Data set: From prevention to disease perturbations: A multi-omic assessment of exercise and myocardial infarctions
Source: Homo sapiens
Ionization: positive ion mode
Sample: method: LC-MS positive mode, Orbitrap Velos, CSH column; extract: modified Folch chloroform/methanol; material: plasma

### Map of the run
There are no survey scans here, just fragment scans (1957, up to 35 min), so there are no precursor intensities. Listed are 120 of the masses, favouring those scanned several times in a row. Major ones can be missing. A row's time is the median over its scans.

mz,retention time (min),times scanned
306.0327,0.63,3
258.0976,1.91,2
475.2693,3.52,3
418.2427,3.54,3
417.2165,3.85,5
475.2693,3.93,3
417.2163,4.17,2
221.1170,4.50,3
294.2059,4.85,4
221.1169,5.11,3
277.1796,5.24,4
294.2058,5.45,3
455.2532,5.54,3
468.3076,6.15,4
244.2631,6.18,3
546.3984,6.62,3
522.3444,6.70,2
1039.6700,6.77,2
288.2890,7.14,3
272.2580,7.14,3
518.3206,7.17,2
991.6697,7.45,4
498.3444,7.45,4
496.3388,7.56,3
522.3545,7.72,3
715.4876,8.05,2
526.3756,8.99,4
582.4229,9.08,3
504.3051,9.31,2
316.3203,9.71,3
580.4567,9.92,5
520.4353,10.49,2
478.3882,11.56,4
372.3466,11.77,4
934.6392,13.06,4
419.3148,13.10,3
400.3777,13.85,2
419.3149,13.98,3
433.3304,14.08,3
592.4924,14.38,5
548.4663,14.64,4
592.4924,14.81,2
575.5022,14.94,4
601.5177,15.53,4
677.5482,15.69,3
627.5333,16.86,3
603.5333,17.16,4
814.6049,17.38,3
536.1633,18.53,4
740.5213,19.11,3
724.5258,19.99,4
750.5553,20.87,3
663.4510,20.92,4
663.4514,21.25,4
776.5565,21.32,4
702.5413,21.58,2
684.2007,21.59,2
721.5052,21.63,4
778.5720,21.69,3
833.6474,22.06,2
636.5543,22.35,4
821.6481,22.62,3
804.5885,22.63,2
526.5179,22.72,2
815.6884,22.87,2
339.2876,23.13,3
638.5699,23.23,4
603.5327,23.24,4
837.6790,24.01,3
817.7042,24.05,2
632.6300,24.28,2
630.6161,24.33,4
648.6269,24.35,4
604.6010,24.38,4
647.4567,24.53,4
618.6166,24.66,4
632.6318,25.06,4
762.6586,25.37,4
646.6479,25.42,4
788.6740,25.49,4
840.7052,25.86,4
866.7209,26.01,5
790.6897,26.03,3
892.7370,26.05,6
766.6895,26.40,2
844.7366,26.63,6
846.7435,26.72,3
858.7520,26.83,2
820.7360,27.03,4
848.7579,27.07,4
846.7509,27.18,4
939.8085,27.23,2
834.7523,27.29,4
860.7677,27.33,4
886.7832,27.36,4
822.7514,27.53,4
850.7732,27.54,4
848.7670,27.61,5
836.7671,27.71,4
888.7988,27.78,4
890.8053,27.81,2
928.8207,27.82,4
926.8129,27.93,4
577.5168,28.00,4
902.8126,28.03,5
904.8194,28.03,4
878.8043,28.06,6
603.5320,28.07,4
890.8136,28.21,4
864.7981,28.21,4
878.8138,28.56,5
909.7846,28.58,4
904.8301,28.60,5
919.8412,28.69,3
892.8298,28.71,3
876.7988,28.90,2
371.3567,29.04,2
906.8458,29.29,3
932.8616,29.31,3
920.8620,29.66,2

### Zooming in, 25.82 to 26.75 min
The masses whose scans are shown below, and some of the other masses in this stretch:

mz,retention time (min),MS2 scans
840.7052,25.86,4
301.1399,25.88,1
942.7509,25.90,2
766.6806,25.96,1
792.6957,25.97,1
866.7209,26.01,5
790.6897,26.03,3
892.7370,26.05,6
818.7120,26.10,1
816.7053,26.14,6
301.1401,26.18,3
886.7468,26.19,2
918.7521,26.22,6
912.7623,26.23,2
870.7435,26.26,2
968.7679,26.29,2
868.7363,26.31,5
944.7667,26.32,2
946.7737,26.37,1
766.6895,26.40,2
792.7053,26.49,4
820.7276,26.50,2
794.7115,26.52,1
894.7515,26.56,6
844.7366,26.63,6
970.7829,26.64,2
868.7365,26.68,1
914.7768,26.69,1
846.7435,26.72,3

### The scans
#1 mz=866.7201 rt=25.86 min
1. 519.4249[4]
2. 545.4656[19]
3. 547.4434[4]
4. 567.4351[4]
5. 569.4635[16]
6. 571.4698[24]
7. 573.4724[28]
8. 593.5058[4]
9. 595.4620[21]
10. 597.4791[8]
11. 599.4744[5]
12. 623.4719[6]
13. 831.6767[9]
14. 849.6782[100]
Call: Composition C55H96NO6+; not identified further. A better scan would help confirm this.

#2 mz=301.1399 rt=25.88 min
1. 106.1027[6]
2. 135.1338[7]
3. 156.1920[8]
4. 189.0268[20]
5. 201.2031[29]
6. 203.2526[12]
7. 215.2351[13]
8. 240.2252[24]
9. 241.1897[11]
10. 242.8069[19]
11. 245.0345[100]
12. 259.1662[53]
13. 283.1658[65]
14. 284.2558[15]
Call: Tentative composition C16H22NaO4+. A better scan would help confirm this.

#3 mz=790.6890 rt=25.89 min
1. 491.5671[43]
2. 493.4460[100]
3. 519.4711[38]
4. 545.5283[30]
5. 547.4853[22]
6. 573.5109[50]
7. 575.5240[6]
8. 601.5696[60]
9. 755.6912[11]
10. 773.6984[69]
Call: Composition C49H92NO6+; not identified further. A better scan would help confirm this.

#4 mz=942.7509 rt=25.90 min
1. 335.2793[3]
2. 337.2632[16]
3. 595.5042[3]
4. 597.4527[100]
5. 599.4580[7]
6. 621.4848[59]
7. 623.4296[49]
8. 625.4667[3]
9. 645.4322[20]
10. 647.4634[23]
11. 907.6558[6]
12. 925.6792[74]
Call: Ion C61H100NO6+, likely [M+NH4]+ of C61H96O6; structure open. (p = 0.88). Class: Glycerolipids.
Annotated peaks:
  m/z 647.4634 C42H63O5+
  m/z 623.4296 C39H59O6+
  m/z 621.4848 C41H65O4+
  m/z 597.4527 C38H61O5+

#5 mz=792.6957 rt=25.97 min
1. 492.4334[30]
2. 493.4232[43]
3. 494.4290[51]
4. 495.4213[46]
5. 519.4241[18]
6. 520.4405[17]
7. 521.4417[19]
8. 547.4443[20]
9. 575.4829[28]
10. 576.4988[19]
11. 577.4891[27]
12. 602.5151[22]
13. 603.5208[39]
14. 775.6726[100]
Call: Tentative composition C49H92NO6+. The selected precursor is its M+2 isotope peak.

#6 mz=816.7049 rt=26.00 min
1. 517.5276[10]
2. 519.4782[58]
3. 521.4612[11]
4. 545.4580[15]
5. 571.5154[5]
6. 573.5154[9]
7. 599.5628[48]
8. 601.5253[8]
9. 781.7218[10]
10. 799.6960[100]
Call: Composition C51H94NO6+; not identified further.

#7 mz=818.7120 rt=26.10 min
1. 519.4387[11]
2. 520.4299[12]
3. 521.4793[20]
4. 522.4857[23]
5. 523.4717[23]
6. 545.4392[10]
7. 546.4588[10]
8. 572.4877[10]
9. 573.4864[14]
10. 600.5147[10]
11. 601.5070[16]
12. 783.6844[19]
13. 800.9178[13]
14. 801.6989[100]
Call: Tentative composition C51H94NO6+. The selected precursor is its M+2 isotope peak.

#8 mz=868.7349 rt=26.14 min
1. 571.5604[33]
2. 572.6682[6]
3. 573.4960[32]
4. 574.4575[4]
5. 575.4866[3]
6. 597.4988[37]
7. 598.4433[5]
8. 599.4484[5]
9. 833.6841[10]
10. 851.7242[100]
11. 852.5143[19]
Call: Tentative composition C55H98NO6+. Much of the strong signal is not assigned to this ion.

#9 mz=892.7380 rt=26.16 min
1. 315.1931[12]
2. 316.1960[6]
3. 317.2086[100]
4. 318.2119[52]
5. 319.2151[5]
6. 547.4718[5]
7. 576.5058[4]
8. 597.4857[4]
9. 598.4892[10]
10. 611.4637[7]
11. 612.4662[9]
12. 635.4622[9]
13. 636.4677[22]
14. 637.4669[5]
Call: Tentative composition C57H98NO6+. A better scan would help confirm this.

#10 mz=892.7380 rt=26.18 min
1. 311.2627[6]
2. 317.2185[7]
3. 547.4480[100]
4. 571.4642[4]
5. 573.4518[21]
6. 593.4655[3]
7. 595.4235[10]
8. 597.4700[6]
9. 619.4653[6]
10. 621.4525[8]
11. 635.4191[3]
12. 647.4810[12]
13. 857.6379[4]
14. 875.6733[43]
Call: Ion C57H98NO6+, likely [M+NH4]+ of C57H94O6; structure open. (p = 0.86). Class: Glycerolipids. A better scan would help confirm this.
Annotated peaks:
  m/z 621.4525 C40H61O5+
  m/z 573.4518 C36H61O5+
  m/z 547.4480 C38H59O2+

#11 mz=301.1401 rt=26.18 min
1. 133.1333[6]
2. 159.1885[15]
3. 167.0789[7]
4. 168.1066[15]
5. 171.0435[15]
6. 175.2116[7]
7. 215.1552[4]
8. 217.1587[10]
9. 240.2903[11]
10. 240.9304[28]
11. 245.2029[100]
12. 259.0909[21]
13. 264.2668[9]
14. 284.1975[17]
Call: Tentative composition C16H22NaO4+. A better scan would help confirm this.

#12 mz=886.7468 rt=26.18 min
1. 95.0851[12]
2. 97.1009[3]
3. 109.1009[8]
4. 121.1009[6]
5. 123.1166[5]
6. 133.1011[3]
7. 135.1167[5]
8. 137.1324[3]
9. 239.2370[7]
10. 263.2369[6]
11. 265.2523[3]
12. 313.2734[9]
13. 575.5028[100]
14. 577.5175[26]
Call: Ion C55H100NO7+, likely [M+NH4]+ of C55H96O7; structure open. (p = 0.89). Class: Glycerolipids.
Annotated peaks:
  m/z 577.5175 C37H69O4+
  m/z 575.5028 C37H67O4+
  m/z 313.2734 C19H37O3+
  m/z 263.2369 C18H31O+
  m/z 239.2370 C16H31O+
  m/z 135.1167 C10H15+
  m/z 123.1166 C9H15+
  m/z 121.1009 C9H13+
  m/z 109.1009 C8H13+
  m/z 95.0851 C7H11+

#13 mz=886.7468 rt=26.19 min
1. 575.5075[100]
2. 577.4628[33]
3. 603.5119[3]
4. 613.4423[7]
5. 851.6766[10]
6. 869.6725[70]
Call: Tentative composition C55H100NO7+. A better scan would help confirm this. Much of the strong signal is not assigned to this ion.

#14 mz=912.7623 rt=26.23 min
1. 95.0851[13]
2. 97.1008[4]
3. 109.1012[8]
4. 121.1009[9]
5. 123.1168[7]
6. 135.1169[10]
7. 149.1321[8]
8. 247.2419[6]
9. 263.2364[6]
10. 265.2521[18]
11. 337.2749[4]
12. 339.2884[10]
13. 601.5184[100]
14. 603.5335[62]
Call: Tentative composition C57H102NO7+.
Annotated peaks:
  m/z 603.5335 C39H71O4+
  m/z 601.5184 C39H69O4+
  m/z 339.2884 C21H39O3+
  m/z 265.2521 C18H33O+
  m/z 263.2364 C18H31O+
  m/z 247.2419 C18H31+
  m/z 149.1321 C11H17+
  m/z 135.1169 C10H15+
  m/z 123.1168 C9H15+
  m/z 121.1009 C9H13+
  m/z 109.1012 C8H13+
  m/z 97.1008 C7H13+
  m/z 95.0851 C7H11+

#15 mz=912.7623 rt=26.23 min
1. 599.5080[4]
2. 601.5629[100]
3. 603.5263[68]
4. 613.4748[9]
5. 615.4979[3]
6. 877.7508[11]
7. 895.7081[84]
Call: Tentative composition C57H102NO7+. A better scan would help confirm this.

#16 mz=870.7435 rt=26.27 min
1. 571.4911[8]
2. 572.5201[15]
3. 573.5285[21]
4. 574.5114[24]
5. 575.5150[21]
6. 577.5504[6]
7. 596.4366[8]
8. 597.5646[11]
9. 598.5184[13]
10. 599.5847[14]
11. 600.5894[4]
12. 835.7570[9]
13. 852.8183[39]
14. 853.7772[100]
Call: Tentative composition C55H98NO6+. The selected precursor is its M+2 isotope peak.

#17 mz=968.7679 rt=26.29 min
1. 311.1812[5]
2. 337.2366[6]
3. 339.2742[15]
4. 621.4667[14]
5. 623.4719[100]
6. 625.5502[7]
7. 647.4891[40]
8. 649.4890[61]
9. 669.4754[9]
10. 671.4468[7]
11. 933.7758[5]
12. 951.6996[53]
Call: Tentative composition C63H102NO6+. A better scan would help confirm this. (p = 0.80).
Annotated peaks:
  m/z 647.4891 C42H65NO4+•
  m/z 623.4719 C43H61NO2+•
  m/z 621.4667 C44H61O2+
  m/z 337.2366 C20H33O4+

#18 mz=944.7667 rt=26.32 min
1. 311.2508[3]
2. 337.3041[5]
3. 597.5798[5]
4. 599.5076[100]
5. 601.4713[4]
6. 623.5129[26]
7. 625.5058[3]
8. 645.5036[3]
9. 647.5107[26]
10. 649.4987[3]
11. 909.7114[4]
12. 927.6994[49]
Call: Composition C61H102NO6+; not identified further. (p = 0.92). Class: Glycerolipids.
Annotated peaks:
  m/z 647.5107 C39H69NO6+•
  m/z 623.5129 C37H69NO6+•
  m/z 599.5076 C42H65NO+•
  m/z 597.5798 C38H77O4+

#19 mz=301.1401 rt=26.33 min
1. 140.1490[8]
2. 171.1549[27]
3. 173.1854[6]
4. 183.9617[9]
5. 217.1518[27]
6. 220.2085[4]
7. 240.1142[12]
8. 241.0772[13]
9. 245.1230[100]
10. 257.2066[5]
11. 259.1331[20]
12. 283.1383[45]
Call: Tentative composition C16H22NaO4+. A better scan would help confirm this.

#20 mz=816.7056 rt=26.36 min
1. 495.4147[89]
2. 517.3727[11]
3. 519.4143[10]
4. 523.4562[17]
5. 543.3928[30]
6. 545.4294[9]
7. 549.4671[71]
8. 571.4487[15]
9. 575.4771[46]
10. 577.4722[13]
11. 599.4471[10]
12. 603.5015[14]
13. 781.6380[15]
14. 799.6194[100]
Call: Tentative composition C51H94NO6+. Much of the strong signal is not assigned to this ion.

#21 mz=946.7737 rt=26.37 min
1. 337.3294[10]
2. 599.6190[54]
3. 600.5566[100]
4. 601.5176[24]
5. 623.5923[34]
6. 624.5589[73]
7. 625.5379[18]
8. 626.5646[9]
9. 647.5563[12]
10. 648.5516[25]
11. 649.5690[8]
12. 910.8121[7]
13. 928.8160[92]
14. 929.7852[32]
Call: Composition C61H102NO6+; not identified further. The selected precursor is its M+2 isotope peak.

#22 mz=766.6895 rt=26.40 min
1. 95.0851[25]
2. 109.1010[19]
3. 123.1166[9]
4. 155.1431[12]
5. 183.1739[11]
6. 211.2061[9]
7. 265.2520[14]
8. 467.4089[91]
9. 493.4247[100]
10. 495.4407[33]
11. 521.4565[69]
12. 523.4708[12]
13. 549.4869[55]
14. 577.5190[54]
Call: Lipid: TG 44:1 (C47H88O6, [M+NH4]+). Only the total of carbons and double bonds is known.
Annotated peaks:
  m/z 577.5190 C37H69O4+
  m/z 549.4869 C35H65O4+
  m/z 523.4708 C33H63O4+
  m/z 521.4565 C33H61O4+
  m/z 495.4407 C31H59O4+
  m/z 493.4247 C31H57O4+
  m/z 467.4089 C29H55O4+
  m/z 265.2520 C18H33O+
  m/z 211.2061 C14H27O+
  m/z 183.1739 C12H23O+
  m/z 155.1431 C10H19O+
  m/z 123.1166 C9H15+
  m/z 109.1010 C8H13+
  m/z 95.0851 C7H11+

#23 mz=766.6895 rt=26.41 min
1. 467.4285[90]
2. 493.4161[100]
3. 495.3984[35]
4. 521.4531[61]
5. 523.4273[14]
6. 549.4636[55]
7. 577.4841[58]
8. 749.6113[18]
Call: Tentative composition C47H92NO6+.

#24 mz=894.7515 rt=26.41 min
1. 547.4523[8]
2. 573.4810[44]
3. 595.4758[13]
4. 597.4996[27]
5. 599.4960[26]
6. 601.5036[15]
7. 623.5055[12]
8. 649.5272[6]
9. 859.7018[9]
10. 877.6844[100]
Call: Tentative composition C57H100NO6+. Much of the strong signal is not assigned to this ion.

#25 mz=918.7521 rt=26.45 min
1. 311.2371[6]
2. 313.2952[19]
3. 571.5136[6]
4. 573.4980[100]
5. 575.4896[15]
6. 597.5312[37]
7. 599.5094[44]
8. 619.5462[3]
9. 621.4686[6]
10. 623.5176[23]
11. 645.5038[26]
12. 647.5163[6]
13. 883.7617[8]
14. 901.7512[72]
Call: Composition C59H100NO6+; not identified further. (p = 0.96). Class: Glycerolipids.
Annotated peaks:
  m/z 901.7512 C59H99NO5+•
  m/z 575.4896 C36H65NO4+•
  m/z 311.2371 C22H31O+

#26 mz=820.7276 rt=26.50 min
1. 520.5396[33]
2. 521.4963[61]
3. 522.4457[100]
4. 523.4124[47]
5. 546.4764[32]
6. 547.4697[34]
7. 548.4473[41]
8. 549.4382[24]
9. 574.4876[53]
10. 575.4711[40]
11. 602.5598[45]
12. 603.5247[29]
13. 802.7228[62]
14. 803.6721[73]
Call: Tentative composition C51H96NO6+. The selected precursor is its M+2 isotope peak.

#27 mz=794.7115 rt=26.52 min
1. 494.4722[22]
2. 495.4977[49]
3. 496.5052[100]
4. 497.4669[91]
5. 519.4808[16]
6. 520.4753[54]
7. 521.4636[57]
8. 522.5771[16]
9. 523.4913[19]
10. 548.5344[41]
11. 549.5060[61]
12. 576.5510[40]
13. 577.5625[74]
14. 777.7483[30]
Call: Tentative composition C49H94NO6+. The selected precursor is its M+2 isotope peak.

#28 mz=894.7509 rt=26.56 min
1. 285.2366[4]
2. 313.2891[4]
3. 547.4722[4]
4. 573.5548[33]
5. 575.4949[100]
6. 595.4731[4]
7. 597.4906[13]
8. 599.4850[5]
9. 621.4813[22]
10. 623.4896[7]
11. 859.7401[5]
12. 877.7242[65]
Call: Composition C57H100NO6+; not identified further. A better scan would help confirm this.

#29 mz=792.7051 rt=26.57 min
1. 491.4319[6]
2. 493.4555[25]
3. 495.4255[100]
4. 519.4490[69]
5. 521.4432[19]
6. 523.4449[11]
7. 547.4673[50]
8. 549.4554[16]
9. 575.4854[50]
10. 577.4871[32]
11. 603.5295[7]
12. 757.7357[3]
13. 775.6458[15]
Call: Composition C49H94NO6+; not identified further.

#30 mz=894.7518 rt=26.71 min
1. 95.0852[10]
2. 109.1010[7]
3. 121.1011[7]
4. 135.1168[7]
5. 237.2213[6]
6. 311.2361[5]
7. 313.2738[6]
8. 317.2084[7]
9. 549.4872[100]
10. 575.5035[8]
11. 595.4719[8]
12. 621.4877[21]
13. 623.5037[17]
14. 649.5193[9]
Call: Level 3: TG 54:7 | C57H96O6 | [M+NH4]+.
Annotated peaks:
  m/z 649.5193 C43H69O4+
  m/z 623.5037 C41H67O4+
  m/z 621.4877 C41H65O4+
  m/z 595.4719 C39H63O4+
  m/z 575.5035 C37H67O4+
  m/z 549.4872 C35H65O4+
  m/z 313.2738 C19H37O3+
  m/z 311.2361 C22H31O+
  m/z 237.2213 C16H29O+
  m/z 135.1168 C10H15+
  m/z 121.1011 C9H13+
  m/z 109.1010 C8H13+
  m/z 95.0852 C7H11+

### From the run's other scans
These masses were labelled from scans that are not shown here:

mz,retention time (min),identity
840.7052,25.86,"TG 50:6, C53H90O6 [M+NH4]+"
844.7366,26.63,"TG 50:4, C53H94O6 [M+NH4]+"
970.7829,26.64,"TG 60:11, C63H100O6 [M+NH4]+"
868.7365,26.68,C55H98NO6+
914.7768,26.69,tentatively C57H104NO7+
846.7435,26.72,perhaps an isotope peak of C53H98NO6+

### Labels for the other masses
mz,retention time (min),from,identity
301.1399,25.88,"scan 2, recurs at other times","tentatively C16H22NaO4+ (perhaps background, or a peak's tail)"
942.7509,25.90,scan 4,probably C61H96O6 [M+NH4]+
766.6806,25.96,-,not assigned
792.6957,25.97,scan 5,perhaps an isotope peak of C49H92NO6+
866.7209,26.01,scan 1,probably C55H96NO6+
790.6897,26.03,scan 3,probably C49H92NO6+
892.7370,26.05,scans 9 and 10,probably C57H94O6 [M+NH4]+
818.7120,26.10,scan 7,perhaps an isotope peak of C51H94NO6+
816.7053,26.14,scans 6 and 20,probably C51H94NO6+
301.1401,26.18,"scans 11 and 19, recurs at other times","tentatively C16H22NaO4+ (perhaps background, or a peak's tail)"
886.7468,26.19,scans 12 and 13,probably C55H96O7 [M+NH4]+
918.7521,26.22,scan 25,C59H100NO6+
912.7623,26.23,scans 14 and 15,tentatively C57H102NO7+
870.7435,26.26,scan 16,perhaps an isotope peak of C55H98NO6+
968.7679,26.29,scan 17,tentatively C63H102NO6+
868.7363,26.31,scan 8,tentatively C55H98NO6+ (the spectrum may be mixed)
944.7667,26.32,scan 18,C61H102NO6+
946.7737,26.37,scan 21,perhaps an isotope peak of C61H102NO6+
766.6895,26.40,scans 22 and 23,"TG 44:1, C47H88O6 [M+NH4]+"
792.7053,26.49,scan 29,probably C49H94NO6+
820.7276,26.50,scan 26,perhaps an isotope peak of C51H96NO6+
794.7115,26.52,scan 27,perhaps an isotope peak of C49H94NO6+
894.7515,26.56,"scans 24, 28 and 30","TG 54:7, C57H96O6 [M+NH4]+"